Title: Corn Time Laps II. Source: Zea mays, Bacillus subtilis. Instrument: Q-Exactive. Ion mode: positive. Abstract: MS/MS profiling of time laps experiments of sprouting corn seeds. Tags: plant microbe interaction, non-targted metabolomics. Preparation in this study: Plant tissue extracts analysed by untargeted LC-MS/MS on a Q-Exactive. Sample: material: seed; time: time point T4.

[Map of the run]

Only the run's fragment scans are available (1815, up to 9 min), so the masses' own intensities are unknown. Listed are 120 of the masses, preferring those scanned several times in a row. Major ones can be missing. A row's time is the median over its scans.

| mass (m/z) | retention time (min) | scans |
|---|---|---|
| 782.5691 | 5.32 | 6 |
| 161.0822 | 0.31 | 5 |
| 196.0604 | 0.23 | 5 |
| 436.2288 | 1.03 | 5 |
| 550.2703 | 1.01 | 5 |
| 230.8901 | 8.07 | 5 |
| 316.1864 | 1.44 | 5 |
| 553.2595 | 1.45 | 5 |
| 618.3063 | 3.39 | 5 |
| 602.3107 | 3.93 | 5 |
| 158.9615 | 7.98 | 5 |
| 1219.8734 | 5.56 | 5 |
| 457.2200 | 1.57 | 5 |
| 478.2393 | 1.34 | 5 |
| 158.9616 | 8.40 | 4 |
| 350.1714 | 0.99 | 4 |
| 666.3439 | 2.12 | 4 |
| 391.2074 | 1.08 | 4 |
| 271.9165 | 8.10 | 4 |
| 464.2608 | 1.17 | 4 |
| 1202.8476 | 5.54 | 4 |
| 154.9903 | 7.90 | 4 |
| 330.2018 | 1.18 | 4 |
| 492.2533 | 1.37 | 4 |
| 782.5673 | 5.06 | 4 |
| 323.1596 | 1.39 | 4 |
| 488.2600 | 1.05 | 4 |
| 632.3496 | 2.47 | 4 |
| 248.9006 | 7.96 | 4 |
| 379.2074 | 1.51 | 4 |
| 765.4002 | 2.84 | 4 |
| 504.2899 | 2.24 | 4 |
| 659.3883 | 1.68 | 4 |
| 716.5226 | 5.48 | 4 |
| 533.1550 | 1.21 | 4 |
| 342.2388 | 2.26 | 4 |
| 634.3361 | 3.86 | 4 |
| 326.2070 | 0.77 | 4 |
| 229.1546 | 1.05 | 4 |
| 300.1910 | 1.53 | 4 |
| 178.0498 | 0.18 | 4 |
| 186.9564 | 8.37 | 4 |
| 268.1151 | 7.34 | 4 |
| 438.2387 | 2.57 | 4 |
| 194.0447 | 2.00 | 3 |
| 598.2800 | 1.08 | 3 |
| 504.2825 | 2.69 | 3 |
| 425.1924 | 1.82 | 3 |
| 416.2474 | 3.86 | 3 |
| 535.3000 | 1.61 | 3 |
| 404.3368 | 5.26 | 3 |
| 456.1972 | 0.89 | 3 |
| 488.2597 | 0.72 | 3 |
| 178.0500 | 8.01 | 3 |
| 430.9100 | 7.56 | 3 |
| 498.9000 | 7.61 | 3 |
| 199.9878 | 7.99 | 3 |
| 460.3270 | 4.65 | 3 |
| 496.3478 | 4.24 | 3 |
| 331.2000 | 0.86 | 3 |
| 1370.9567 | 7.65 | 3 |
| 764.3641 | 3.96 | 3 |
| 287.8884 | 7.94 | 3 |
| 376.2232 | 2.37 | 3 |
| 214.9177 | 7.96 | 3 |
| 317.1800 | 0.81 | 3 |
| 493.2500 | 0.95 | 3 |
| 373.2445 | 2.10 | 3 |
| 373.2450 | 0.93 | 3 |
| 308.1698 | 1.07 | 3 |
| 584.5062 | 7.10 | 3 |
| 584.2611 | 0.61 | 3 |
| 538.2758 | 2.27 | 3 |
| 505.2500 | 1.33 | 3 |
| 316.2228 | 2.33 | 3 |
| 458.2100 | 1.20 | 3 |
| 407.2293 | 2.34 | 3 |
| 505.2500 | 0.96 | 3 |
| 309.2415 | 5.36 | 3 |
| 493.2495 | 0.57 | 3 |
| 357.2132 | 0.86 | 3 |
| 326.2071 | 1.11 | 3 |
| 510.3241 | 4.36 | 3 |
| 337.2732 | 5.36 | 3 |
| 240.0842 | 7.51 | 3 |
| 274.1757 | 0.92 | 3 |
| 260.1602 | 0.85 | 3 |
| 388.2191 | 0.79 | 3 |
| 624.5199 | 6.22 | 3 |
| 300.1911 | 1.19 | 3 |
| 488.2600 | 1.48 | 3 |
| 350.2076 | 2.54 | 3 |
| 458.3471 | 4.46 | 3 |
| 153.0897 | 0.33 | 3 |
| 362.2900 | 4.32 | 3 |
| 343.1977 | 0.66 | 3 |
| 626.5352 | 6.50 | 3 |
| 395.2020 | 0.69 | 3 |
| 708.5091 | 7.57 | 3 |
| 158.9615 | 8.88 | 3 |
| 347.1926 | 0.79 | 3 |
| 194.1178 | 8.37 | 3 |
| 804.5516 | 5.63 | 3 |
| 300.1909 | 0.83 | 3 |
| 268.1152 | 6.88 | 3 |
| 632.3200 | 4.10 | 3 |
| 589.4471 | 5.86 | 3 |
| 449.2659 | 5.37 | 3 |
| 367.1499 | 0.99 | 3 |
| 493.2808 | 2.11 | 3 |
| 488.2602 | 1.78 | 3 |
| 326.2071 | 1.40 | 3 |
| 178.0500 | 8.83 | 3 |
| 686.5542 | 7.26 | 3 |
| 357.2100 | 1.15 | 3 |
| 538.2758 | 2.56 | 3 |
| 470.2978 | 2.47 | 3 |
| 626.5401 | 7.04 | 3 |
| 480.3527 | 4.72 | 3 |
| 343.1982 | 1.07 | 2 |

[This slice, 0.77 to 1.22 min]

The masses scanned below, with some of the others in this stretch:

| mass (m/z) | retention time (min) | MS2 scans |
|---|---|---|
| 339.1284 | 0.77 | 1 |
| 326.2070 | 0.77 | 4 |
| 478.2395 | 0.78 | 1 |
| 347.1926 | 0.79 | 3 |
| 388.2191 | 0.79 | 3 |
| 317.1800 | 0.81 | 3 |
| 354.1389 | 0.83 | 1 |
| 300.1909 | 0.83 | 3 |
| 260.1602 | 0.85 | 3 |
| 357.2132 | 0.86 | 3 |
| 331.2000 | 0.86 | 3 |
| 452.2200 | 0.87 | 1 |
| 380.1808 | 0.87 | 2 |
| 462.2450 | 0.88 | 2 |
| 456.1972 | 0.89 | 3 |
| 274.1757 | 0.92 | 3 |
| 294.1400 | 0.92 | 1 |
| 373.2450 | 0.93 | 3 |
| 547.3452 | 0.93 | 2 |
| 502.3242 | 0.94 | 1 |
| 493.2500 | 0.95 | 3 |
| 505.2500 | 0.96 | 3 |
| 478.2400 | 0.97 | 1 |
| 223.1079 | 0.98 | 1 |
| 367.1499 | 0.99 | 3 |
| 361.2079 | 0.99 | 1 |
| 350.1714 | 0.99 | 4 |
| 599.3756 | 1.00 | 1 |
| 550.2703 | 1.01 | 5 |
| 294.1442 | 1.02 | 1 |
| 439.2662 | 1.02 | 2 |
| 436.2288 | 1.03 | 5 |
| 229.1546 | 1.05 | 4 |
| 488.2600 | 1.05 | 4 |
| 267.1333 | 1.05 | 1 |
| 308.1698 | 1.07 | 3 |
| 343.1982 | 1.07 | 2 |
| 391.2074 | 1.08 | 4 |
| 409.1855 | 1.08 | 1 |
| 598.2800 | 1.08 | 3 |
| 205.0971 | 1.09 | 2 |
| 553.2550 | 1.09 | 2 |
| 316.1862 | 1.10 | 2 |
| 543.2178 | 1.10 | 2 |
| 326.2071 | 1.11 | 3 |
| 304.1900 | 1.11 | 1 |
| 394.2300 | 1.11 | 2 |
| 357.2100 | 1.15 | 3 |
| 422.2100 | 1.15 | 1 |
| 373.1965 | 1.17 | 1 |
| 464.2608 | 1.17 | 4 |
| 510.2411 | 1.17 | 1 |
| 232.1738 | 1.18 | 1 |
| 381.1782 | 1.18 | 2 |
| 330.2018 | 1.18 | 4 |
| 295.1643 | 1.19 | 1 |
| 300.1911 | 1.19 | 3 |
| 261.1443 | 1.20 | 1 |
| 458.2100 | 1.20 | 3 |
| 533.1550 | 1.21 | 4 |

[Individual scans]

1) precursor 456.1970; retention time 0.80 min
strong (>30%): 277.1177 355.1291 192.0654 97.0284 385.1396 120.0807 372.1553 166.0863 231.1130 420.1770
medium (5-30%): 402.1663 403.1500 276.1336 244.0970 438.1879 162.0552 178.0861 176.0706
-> Likely metal adduct ion.

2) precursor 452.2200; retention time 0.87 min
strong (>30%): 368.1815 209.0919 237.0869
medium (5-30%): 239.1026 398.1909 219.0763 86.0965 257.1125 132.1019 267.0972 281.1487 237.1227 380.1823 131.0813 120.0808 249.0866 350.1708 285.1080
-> By mass alone: 132.1019 C6H14NO2+, 131.0813 C5H11N2O2+, 120.0808 C8H10N+, 86.0965 C5H12N+. Possible markers: 86.0965 (leucine or isoleucine immonium).

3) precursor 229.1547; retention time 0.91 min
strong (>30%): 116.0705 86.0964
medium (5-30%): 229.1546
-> Ion C11H21N2O3+, likely [M+H]+ of C11H20N2O3; structure open. Likely class: Carboxylic acids and derivatives.
Possible structures for C11H20N2O3 [M+H]+ (probability):
  H-Ile-Pro-OH, CCC(C)C(N)C(=O)N1CCCC1C(=O)O: 29%
  Leucylproline, CC(C)CC(N)C(=O)N1CCCC1C(=O)O: 17%
  other: 54%
Fragment ions:
  m/z 86.0964 C5H12N+
  m/z 116.0705 C5H10NO2+
  m/z 229.1546 C11H21N2O3+ (precursor)

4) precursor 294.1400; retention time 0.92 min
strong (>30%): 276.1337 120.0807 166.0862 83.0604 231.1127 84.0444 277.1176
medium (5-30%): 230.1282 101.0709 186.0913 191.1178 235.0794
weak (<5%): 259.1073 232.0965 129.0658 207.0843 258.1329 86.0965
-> By mass alone: 101.0709 C4H9N2O+, 84.0444 C4H6NO+, 83.0604 C4H7N2+. Possible markers: 84.0444 (glutamate or glutamine fragment).

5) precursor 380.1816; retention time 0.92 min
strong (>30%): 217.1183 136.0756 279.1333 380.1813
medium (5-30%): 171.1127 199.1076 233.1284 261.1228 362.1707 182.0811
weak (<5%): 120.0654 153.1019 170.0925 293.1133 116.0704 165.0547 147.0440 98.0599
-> [M+H]+ of C18H25N3O6; probably Tyr-Pro-Thr, CC(O)C(NC(=O)C1CCCN1C(=O)C(N)Cc1ccc(O)cc1)C(=O)O or a near isomer.
Fragment ions:
  m/z 120.0654 C4H10NO3+
  m/z 136.0756 C8H10NO+
  m/z 153.1019 C8H13N2O+
  m/z 171.1127 C8H15N2O2+
  m/z 182.0811 C9H12NO3+
  m/z 199.1076 C9H15N2O3+
  m/z 217.1183 C9H17N2O4+
  m/z 233.1284 C13H17N2O2+
  m/z 261.1228 C14H17N2O3+
  m/z 279.1333 C14H19N2O4+
  m/z 362.1707 C18H24N3O5+ (loss of H2O)
  m/z 380.1813 C18H26N3O6+ (precursor)

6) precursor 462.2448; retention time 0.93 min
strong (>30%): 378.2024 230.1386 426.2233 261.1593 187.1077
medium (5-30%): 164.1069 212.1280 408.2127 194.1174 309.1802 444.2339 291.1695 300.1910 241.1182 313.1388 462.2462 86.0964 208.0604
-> Ion C20H36N3O9+, likely [M+H]+ of C20H35N3O9; structure open. Likely class: Carboxylic acids and derivatives. A better scan would help confirm this.
Possible structures for C20H35N3O9 [M+H]+ (probability):
  CCC(C)C(NCC(=O)C(O)C(O)C(O)CO)C(=O)N1CCCC1C(=O)NC(C)C(=O)O (in silico): 7%
  CC(C)CC(NCC(=O)C(O)C(O)C(O)CO)C(=O)N1CCCC1C(=O)NC(C)C(=O)O (in silico): 7%
  other: 86%
Fragment ions:
  m/z 86.0964 C5H12N+
  m/z 164.1069 C10H14NO+
  m/z 187.1077 C8H15N2O3+
  m/z 194.1174 C11H16NO2+
  m/z 208.0604 C10H10NO4+
  m/z 212.1280 C11H18NO3+
  m/z 230.1386 C11H20NO4+
  m/z 241.1182 C11H17N2O4+
  m/z 300.1910 C14H26N3O4+
  m/z 309.1802 C16H25N2O4+
  m/z 313.1388 C14H21N2O6+
  m/z 378.2024 C19H28N3O5+
  m/z 408.2127 C20H30N3O6+ (loss of 3 H2O)
  m/z 426.2233 C20H32N3O7+ (loss of 2 H2O)
  m/z 444.2339 C20H34N3O8+ (loss of H2O)
  m/z 462.2462 C20H36N3O9+ (precursor)

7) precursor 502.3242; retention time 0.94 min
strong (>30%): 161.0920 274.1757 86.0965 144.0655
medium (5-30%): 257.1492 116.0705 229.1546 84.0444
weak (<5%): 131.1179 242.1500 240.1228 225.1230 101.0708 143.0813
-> Ion formula probably C23H44N5O7+.
Fragment ions:
  m/z 84.0444 C4H6NO+
  m/z 86.0965 C5H12N+
  m/z 116.0705 C5H10NO2+
  m/z 131.1179 C6H15N2O+
  m/z 144.0655 C6H10NO3+
  m/z 161.0920 C6H13N2O3+
  m/z 229.1546 C11H21N2O3+
  m/z 242.1500 C11H20N3O3+
  m/z 257.1492 C12H21N2O4+
  m/z 274.1757 C12H24N3O4+

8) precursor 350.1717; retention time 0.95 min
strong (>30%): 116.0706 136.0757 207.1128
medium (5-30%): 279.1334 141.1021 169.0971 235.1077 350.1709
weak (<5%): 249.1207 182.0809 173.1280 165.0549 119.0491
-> [M+H]+ of C17H23N3O5; probably Ala-Tyr-Pro, CC(N)C(=O)NC(Cc1ccc(O)cc1)C(=O)N1CCCC1C(=O)O or a near isomer. Likely class: Carboxylic acids and derivatives.
Fragment ions:
  m/z 116.0706 C5H10NO2+
  m/z 136.0757 C8H10NO+
  m/z 141.1021 C7H13N2O+
  m/z 169.0971 C8H13N2O2+
  m/z 207.1128 C11H15N2O2+
  m/z 235.1077 C12H15N2O3+
  m/z 279.1334 C14H19N2O4+ (loss of C3H5NO)
  m/z 350.1709 C17H24N3O5+ (precursor)

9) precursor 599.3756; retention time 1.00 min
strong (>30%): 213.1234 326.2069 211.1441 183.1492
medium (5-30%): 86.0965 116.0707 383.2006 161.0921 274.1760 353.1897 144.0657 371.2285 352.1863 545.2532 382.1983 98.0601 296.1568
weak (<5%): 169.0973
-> Formula candidates: C28H51N6O8+, score 0.30. By mass alone: 161.0921 C6H13N2O3+, 144.0657 C6H10NO3+, 116.0707 C5H10NO2+, 98.0601 C5H8NO+, 86.0965 C5H12N+. Possible markers: 86.0965 (leucine or isoleucine immonium).

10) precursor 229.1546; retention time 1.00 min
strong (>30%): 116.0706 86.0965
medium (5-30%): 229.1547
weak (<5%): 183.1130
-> Tentatively H-Ile-Pro-OH, CCC(C)C(N)C(=O)N1CCCC1C(=O)O or a related isomer (C11H20N2O3, [M+H]+). Likely class: Carboxylic acids and derivatives.
Possible structures for C11H20N2O3 [M+H]+ (probability):
  H-Ile-Pro-OH, CCC(C)C(N)C(=O)N1CCCC1C(=O)O: 46%
  Leucylproline, CC(C)CC(N)C(=O)N1CCCC1C(=O)O: 22%
  other: 32%
Fragment ions:
  m/z 86.0965 C5H12N+
  m/z 116.0706 C5H10NO2+
  m/z 229.1547 C11H21N2O3+ (precursor)

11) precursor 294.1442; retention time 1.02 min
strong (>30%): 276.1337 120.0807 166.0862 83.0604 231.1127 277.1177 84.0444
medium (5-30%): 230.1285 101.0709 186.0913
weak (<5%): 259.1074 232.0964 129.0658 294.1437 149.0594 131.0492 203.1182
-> Tentatively Gln-Phe, NC(=O)CCC(N)C(=O)NC(Cc1ccccc1)C(=O)O or a related isomer (C14H19N3O4, [M+H]+). Likely class: Carboxylic acids and derivatives.
Fragment ions:
  m/z 83.0604 C4H7N2+
  m/z 84.0444 C4H6NO+
  m/z 101.0709 C4H9N2O+
  m/z 120.0807 C8H10N+
  m/z 166.0862 C9H12NO2+
  m/z 186.0913 C12H12NO+
  m/z 230.1285 C13H16N3O+ (loss of CH2O2 + H2O)
  m/z 231.1127 C13H15N2O2+ (loss of CH5NO2)
  m/z 259.1074 C14H15N2O3+ (loss of H2O + NH3)
  m/z 276.1337 C14H18N3O3+ (loss of H2O)
  m/z 277.1177 C14H17N2O4+ (loss of NH3)
  m/z 294.1437 C14H20N3O4+ (precursor)

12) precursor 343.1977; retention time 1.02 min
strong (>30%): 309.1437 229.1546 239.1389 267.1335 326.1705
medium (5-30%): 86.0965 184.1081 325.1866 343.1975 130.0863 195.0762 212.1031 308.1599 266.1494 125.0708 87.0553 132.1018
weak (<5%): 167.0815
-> Ion formula probably C15H27N4O5+.
Fragment ions:
  m/z 86.0965 C5H12N+
  m/z 87.0553 C3H7N2O+
  m/z 125.0708 C6H9N2O+
  m/z 130.0863 C6H12NO2+
  m/z 132.1018 C6H14NO2+
  m/z 167.0815 C8H11N2O2+
  m/z 184.1081 C8H14N3O2+
  m/z 195.0762 C9H11N2O3+
  m/z 212.1031 C9H14N3O3+
  m/z 229.1546 C11H21N2O3+
  m/z 239.1389 C12H19N2O3+
  m/z 266.1494 C13H20N3O3+ (loss of C2H7NO2)
  m/z 267.1335 C13H19N2O4+ (loss of C2H8N2O)
  m/z 308.1599 C15H22N3O4+ (loss of H2O + NH3)
  m/z 325.1866 C15H25N4O4+ (loss of H2O)
  m/z 326.1705 C15H24N3O5+ (loss of NH3)
  m/z 343.1975 C15H27N4O5+ (precursor)

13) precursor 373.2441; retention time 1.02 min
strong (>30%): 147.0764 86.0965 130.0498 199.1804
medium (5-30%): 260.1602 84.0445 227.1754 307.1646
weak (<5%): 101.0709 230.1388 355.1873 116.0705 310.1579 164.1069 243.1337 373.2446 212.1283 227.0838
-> Ion C17H33N4O5+, likely [M+H]+ of C17H32N4O5; structure open. Likely class: Polypeptides.
Possible structures for C17H32N4O5 [M+H]+ (probability):
  Leu-Leu-Gln, CC(C)CC(N)C(=O)NC(CC(C)C)C(=O)NC(CCC(N)=O)C(=O)O: 12%
  Ile-Ile-Gln, CCC(C)C(N)C(=O)NC(C(=O)NC(CCC(N)=O)C(=O)O)C(C)CC: 9%
  Leu-Ile-Gln, CCC(C)C(NC(=O)C(N)CC(C)C)C(=O)NC(CCC(N)=O)C(=O)O: 8%
  Ile-Leu-Gln, CCC(C)C(N)C(=O)NC(CC(C)C)C(=O)NC(CCC(N)=O)C(=O)O: 7%
  other: 64%
Fragment ions:
  m/z 84.0445 C4H6NO+
  m/z 86.0965 C5H12N+
  m/z 101.0709 C4H9N2O+
  m/z 130.0498 C5H8NO3+
  m/z 147.0764 C5H11N2O3+
  m/z 199.1804 C11H23N2O+
  m/z 227.1754 C12H23N2O2+
  m/z 260.1602 C11H22N3O4+
  m/z 373.2446 C17H33N4O5+ (precursor)

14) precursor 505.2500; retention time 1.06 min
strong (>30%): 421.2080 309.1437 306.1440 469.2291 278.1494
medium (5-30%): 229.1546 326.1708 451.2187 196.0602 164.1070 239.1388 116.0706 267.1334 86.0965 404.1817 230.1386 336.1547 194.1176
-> Ion formula probably C21H37N4O10+.
Fragment ions:
  m/z 86.0965 C5H12N+
  m/z 116.0706 C5H10NO2+
  m/z 164.1070 C10H14NO+
  m/z 194.1176 C11H16NO2+
  m/z 196.0602 C9H10NO4+
  m/z 229.1546 C11H21N2O3+
  m/z 230.1386 C11H20NO4+
  m/z 239.1388 C12H19N2O3+
  m/z 267.1334 C13H19N2O4+
  m/z 278.1494 C14H20N3O3+
  m/z 309.1437 C15H21N2O5+
  m/z 326.1708 C15H24N3O5+
  m/z 404.1817 C20H26N3O6+
  m/z 451.2187 C21H31N4O7+ (loss of 3 H2O)
  m/z 469.2291 C21H33N4O8+ (loss of 2 H2O)

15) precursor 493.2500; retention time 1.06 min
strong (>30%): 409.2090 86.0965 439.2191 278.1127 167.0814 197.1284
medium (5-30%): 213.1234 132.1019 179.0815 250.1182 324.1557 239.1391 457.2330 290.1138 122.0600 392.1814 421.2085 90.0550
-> Ion C20H37N4O10+, likely [M+H]+ of C20H36N4O10; structure open. Likely class: Carboxylic acids and derivatives. A better scan would help confirm this.
Fragment ions:
  m/z 86.0965 C5H12N+
  m/z 90.0550 C3H8NO2+
  m/z 122.0600 C7H8NO+
  m/z 132.1019 C6H14NO2+
  m/z 167.0814 C8H11N2O2+
  m/z 179.0815 C9H11N2O2+
  m/z 197.1284 C10H17N2O2+
  m/z 213.1234 C10H17N2O3+
  m/z 239.1391 C12H19N2O3+
  m/z 250.1182 C12H16N3O3+
  m/z 324.1557 C17H24O6+•
  m/z 392.1814 C19H26N3O6+
  m/z 409.2090 C19H29N4O6+
  m/z 439.2191 C20H31N4O7+ (loss of 3 H2O)

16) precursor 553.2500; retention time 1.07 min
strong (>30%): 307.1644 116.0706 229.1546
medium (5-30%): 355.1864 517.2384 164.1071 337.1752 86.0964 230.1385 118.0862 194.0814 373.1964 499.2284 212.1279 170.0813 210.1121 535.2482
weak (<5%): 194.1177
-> Ion formula probably C25H37N4O10+. This ion alone may not settle the call.
Fragment ions:
  m/z 86.0964 C5H12N+
  m/z 116.0706 C5H10NO2+
  m/z 118.0862 C5H12NO2+
  m/z 164.1071 C10H14NO+
  m/z 170.0813 C8H12NO3+
  m/z 194.0814 C10H12NO3+
  m/z 194.1177 C11H16NO2+
  m/z 210.1121 C11H16NO3+
  m/z 212.1279 C11H18NO3+
  m/z 229.1546 C11H21N2O3+
  m/z 230.1385 C11H20NO4+
  m/z 307.1644 C16H23N2O4+
  m/z 337.1752 C17H25N2O5+
  m/z 355.1864 C17H27N2O6+
  m/z 373.1964 C17H29N2O7+
  m/z 499.2284 C23H35N2O10+ (loss of C2H2N2)

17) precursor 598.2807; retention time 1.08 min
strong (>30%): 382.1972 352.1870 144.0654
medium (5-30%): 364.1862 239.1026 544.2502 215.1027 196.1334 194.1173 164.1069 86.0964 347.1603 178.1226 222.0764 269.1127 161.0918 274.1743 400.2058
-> Mass differences fit 3 H2O to 544.2502, C12H20O10 to 274.1743. By mass alone: 161.0918 C6H13N2O3+, 144.0654 C6H10NO3+, 86.0964 C5H12N+. Possible markers: 86.0964 (leucine or isoleucine immonium).

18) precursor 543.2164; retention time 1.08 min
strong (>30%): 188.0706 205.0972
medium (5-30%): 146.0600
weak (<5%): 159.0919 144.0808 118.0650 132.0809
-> Formula candidates: C24H35N2O12+, score 0.14.

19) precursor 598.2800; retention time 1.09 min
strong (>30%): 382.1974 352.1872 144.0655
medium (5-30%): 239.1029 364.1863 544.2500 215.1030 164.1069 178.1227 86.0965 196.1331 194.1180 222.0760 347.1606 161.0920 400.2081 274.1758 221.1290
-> Mass differences fit 3 H2O to 544.2500, C12H20O10 to 274.1758. By mass alone: 161.0920 C6H13N2O3+, 144.0655 C6H10NO3+, 86.0965 C5H12N+. Possible markers: 86.0965 (leucine or isoleucine immonium).

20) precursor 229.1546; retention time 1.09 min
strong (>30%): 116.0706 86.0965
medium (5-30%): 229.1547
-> Ion C11H21N2O3+, likely [M+H]+ of C11H20N2O3; structure open. Likely class: Carboxylic acids and derivatives.
Possible structures for C11H20N2O3 [M+H]+ (probability):
  H-Ile-Pro-OH, CCC(C)C(N)C(=O)N1CCCC1C(=O)O: 29%
  Leucylproline, CC(C)CC(N)C(=O)N1CCCC1C(=O)O: 17%
  other: 54%
Fragment ions:
  m/z 86.0965 C5H12N+
  m/z 116.0706 C5H10NO2+
  m/z 229.1547 C11H21N2O3+ (precursor)

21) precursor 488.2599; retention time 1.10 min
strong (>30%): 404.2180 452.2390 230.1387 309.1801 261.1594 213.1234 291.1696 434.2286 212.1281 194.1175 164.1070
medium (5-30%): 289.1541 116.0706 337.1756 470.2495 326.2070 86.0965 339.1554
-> Ion C22H38N3O9+, likely [M+H]+ of C22H37N3O9; structure open.
Possible structures for C22H37N3O9 [M+H]+ (probability):
  CC(C)CC(NCC(=O)C(O)C(O)C(O)CO)C(=O)N1CCCC1C(=O)N1CCCC1C(=O)O (in silico): 9%
  CCC(C)C(NCC(=O)C(O)C(O)C(O)CO)C(=O)N1CCCC1C(=O)N1CCCC1C(=O)O (in silico): 5%
  other: 86%
Fragment ions:
  m/z 86.0965 C5H12N+
  m/z 116.0706 C5H10NO2+
  m/z 164.1070 C10H14NO+
  m/z 194.1175 C11H16NO2+
  m/z 212.1281 C11H18NO3+
  m/z 213.1234 C10H17N2O3+
  m/z 230.1387 C11H20NO4+
  m/z 261.1594 C15H21N2O2+
  m/z 291.1696 C16H23N2O3+
  m/z 309.1801 C16H25N2O4+
  m/z 326.2070 C16H28N3O4+
  m/z 337.1756 C17H25N2O5+
  m/z 339.1554 C16H23N2O6+
  m/z 404.2180 C21H30N3O5+
  m/z 434.2286 C22H32N3O6+ (loss of 3 H2O)
  m/z 452.2390 C22H34N3O7+ (loss of 2 H2O)
  m/z 470.2495 C22H36N3O8+ (loss of H2O)

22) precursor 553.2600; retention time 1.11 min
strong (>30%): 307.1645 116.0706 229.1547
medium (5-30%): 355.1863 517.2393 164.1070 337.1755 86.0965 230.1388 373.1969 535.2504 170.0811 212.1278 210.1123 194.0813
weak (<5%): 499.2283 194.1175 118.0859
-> Mass differences fit 2 H2O to 517.2393, C12H20O10 to 229.1547. By mass alone: 164.1070 C10H14NO+, 116.0706 C5H10NO2+, 86.0965 C5H12N+.

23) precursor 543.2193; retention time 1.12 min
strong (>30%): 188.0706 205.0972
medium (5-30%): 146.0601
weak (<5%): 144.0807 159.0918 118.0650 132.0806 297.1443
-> Formula candidates: C24H35N2O12+, score 0.26.

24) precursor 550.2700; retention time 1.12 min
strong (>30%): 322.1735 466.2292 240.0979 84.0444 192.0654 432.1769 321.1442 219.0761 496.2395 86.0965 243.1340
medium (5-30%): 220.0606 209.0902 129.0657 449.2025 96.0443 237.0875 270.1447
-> Ion formula probably C22H40N5O11+. A better scan would help confirm this.
Fragment ions:
  m/z 84.0444 C4H6NO+
  m/z 86.0965 C5H12N+
  m/z 96.0443 C5H6NO+
  m/z 129.0657 C5H9N2O2+
  m/z 192.0654 C10H10NO3+
  m/z 219.0761 C11H11N2O3+
  m/z 220.0606 C11H10NO4+
  m/z 237.0875 C11H13N2O4+
  m/z 240.0979 C10H14N3O4+
  m/z 243.1340 C11H19N2O4+
  m/z 270.1447 C12H20N3O4+
  m/z 432.1769 C21H26N3O7+
  m/z 496.2395 C22H34N5O8+ (loss of 3 H2O)

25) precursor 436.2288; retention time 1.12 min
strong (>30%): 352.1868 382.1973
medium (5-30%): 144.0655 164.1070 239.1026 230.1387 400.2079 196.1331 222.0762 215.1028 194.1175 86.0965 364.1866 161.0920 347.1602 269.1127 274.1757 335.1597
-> Ion C18H34N3O9+, likely [M+H]+ of C18H33N3O9; structure open.
Fragment ions:
  m/z 86.0965 C5H12N+
  m/z 144.0655 C6H10NO3+
  m/z 161.0920 C6H13N2O3+
  m/z 164.1070 C10H14NO+
  m/z 194.1175 C11H16NO2+
  m/z 196.1331 C11H18NO2+
  m/z 215.1028 C9H15N2O4+
  m/z 222.0762 C11H12NO4+
  m/z 230.1387 C11H20NO4+
  m/z 239.1026 C11H15N2O4+
  m/z 274.1757 C12H24N3O4+
  m/z 335.1597 C17H23N2O5+
  m/z 347.1602 C18H23N2O5+
  m/z 352.1868 C17H26N3O5+
  m/z 364.1866 C18H26N3O5+
  m/z 382.1973 C18H28N3O6+ (loss of 3 H2O)
  m/z 400.2079 C18H30N3O7+ (loss of 2 H2O)

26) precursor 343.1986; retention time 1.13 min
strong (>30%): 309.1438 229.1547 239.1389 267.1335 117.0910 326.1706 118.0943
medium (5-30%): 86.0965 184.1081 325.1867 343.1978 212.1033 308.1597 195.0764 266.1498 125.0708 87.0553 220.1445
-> Ion formula probably C15H27N4O5+.
Fragment ions:
  m/z 86.0965 C5H12N+
  m/z 87.0553 C3H7N2O+
  m/z 117.0910 C6H13O2+
  m/z 125.0708 C6H9N2O+
  m/z 184.1081 C8H14N3O2+
  m/z 195.0764 C9H11N2O3+
  m/z 212.1033 C9H14N3O3+
  m/z 220.1445 C12H18N3O+
  m/z 229.1547 C11H21N2O3+
  m/z 239.1389 C12H19N2O3+
  m/z 266.1498 C13H20N3O3+ (loss of C2H7NO2)
  m/z 267.1335 C13H19N2O4+ (loss of C2H8N2O)
  m/z 308.1597 C15H22N3O4+ (loss of H2O + NH3)
  m/z 325.1867 C15H25N4O4+ (loss of H2O)
  m/z 326.1706 C15H24N3O5+ (loss of NH3)
  m/z 343.1978 C15H27N4O5+ (precursor)

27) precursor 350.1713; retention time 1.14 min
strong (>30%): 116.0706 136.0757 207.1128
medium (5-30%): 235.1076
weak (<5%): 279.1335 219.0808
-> [M+H]+ of C17H23N3O5; probably Ala-Tyr-Pro, CC(N)C(=O)NC(Cc1ccc(O)cc1)C(=O)N1CCCC1C(=O)O or a near isomer. Likely class: Carboxylic acids and derivatives.
Fragment ions:
  m/z 116.0706 C5H10NO2+
  m/z 136.0757 C8H10NO+
  m/z 207.1128 C11H15N2O2+
  m/z 235.1076 C12H15N2O3+

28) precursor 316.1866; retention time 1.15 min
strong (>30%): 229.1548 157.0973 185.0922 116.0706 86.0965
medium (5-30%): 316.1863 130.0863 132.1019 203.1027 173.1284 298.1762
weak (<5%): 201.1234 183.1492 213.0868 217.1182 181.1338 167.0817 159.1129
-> Ion C14H26N3O5+, likely [M+H]+ of C14H25N3O5; structure open.
Fragment ions:
  m/z 86.0965 C5H12N+
  m/z 116.0706 C5H10NO2+
  m/z 130.0863 C6H12NO2+
  m/z 132.1019 C6H14NO2+
  m/z 157.0973 C7H13N2O2+
  m/z 173.1284 C8H17N2O2+
  m/z 185.0922 C8H13N2O3+
  m/z 201.1234 C9H17N2O3+
  m/z 203.1027 C8H15N2O4+
  m/z 229.1548 C11H21N2O3+ (loss of C3H5NO2)
  m/z 298.1762 C14H24N3O4+ (loss of H2O)
  m/z 316.1863 C14H26N3O5+ (precursor)

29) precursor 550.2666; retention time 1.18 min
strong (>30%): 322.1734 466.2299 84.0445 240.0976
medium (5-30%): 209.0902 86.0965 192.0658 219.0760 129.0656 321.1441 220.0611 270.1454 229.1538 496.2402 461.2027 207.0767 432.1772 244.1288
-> By mass alone: 129.0656 C5H9N2O2+, 86.0965 C5H12N+, 84.0445 C4H6NO+. Possible markers: 86.0965 (leucine or isoleucine immonium), 84.0445 (glutamate or glutamine fragment).

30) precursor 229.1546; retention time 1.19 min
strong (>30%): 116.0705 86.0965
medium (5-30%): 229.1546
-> Ion C11H21N2O3+, likely [M+H]+ of C11H20N2O3; structure open. Likely class: Carboxylic acids and derivatives.
Possible structures for C11H20N2O3 [M+H]+ (probability):
  H-Ile-Pro-OH, CCC(C)C(N)C(=O)N1CCCC1C(=O)O: 29%
  Leucylproline, CC(C)CC(N)C(=O)N1CCCC1C(=O)O: 17%
  other: 54%
Fragment ions:
  m/z 86.0965 C5H12N+
  m/z 116.0705 C5H10NO2+
  m/z 229.1546 C11H21N2O3+ (precursor)

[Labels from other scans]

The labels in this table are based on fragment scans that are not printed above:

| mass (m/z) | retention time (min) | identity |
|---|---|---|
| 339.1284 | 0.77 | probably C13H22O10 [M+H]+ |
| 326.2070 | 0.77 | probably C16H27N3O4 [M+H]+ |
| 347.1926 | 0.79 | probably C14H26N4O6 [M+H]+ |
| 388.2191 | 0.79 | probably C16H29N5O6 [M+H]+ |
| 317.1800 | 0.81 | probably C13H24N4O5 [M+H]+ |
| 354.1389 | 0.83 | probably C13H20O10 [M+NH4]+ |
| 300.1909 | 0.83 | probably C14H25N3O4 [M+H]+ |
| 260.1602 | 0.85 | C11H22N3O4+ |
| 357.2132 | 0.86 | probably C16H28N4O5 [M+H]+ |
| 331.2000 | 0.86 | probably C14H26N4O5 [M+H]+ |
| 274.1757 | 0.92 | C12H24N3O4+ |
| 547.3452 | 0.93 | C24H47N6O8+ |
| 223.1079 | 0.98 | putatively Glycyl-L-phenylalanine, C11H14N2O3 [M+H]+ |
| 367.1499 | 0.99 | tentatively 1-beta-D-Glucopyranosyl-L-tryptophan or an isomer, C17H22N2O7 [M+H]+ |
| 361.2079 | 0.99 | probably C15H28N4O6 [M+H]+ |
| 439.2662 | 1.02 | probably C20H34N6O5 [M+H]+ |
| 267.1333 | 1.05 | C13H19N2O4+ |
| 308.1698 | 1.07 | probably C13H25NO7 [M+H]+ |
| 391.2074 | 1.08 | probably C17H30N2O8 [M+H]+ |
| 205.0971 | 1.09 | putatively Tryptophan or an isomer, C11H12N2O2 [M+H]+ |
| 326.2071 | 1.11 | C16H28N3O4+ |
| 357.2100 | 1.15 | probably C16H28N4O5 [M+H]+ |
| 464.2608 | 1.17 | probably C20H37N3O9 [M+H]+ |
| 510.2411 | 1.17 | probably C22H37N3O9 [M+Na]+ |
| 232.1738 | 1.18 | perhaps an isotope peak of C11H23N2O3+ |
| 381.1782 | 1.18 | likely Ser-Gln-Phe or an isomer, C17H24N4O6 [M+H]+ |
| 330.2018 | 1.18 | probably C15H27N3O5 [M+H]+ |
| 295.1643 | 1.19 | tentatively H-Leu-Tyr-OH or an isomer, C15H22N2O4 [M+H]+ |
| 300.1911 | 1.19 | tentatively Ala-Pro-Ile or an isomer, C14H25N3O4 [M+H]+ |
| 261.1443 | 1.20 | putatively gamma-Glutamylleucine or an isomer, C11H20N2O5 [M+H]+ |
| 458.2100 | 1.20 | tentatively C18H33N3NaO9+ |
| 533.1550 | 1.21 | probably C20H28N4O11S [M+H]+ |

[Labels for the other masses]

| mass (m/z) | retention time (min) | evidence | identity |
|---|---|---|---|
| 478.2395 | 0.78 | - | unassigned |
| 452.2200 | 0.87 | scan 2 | unassigned |
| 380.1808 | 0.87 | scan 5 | likely Tyr-Pro-Thr or an isomer, C18H25N3O6 [M+H]+ |
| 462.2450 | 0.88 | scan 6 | probably C20H35N3O9 [M+H]+ |
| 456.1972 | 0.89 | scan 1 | probably a metal adduct ion |
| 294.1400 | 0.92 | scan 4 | unassigned |
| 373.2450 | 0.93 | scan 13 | probably C17H32N4O5 [M+H]+ |
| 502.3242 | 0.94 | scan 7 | tentatively C23H44N5O7+ |
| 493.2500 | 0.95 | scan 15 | probably C20H36N4O10 [M+H]+ |
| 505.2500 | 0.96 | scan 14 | tentatively C21H37N4O10+ |
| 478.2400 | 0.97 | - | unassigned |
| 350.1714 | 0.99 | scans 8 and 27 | likely Ala-Tyr-Pro or an isomer, C17H23N3O5 [M+H]+ |
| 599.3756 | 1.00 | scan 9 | unassigned |
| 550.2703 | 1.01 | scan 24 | tentatively C22H40N5O11+ |
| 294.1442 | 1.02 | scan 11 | tentatively Gln-Phe or an isomer, C14H19N3O4 [M+H]+ |
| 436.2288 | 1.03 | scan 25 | probably C18H33N3O9 [M+H]+ |
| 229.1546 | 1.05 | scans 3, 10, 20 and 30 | tentatively H-Ile-Pro-OH or an isomer, C11H20N2O3 [M+H]+ |
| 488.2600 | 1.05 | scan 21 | probably C22H37N3O9 [M+H]+ |
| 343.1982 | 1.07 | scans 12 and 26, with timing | probably [M+H-H2O]+ of the molecule that gives 361.2079 (C15H28N4O6) |
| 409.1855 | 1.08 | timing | probably [2M+H]+ of the molecule that gives 205.0971 (putatively Tryptophan or an isomer) |
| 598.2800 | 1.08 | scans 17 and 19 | unassigned |
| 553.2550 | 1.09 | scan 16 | tentatively C25H37N4O10+ |
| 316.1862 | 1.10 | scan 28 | probably C14H25N3O5 [M+H]+ |
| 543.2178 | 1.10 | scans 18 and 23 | unassigned |
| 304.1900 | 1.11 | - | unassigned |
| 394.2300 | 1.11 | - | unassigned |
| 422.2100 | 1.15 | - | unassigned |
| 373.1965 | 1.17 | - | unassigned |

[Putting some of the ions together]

- At 0.99 min, 2 masses probably come from one molecule, C15H28N4O6: 361.2079 [M+H]+ and 343.1982 [M+H-H2O]+.
- At 1.09 min, 2 masses probably come from one molecule, putatively Tryptophan or an isomer (C11H12N2O2): 205.0971 [M+H]+ and 409.1855 [2M+H]+.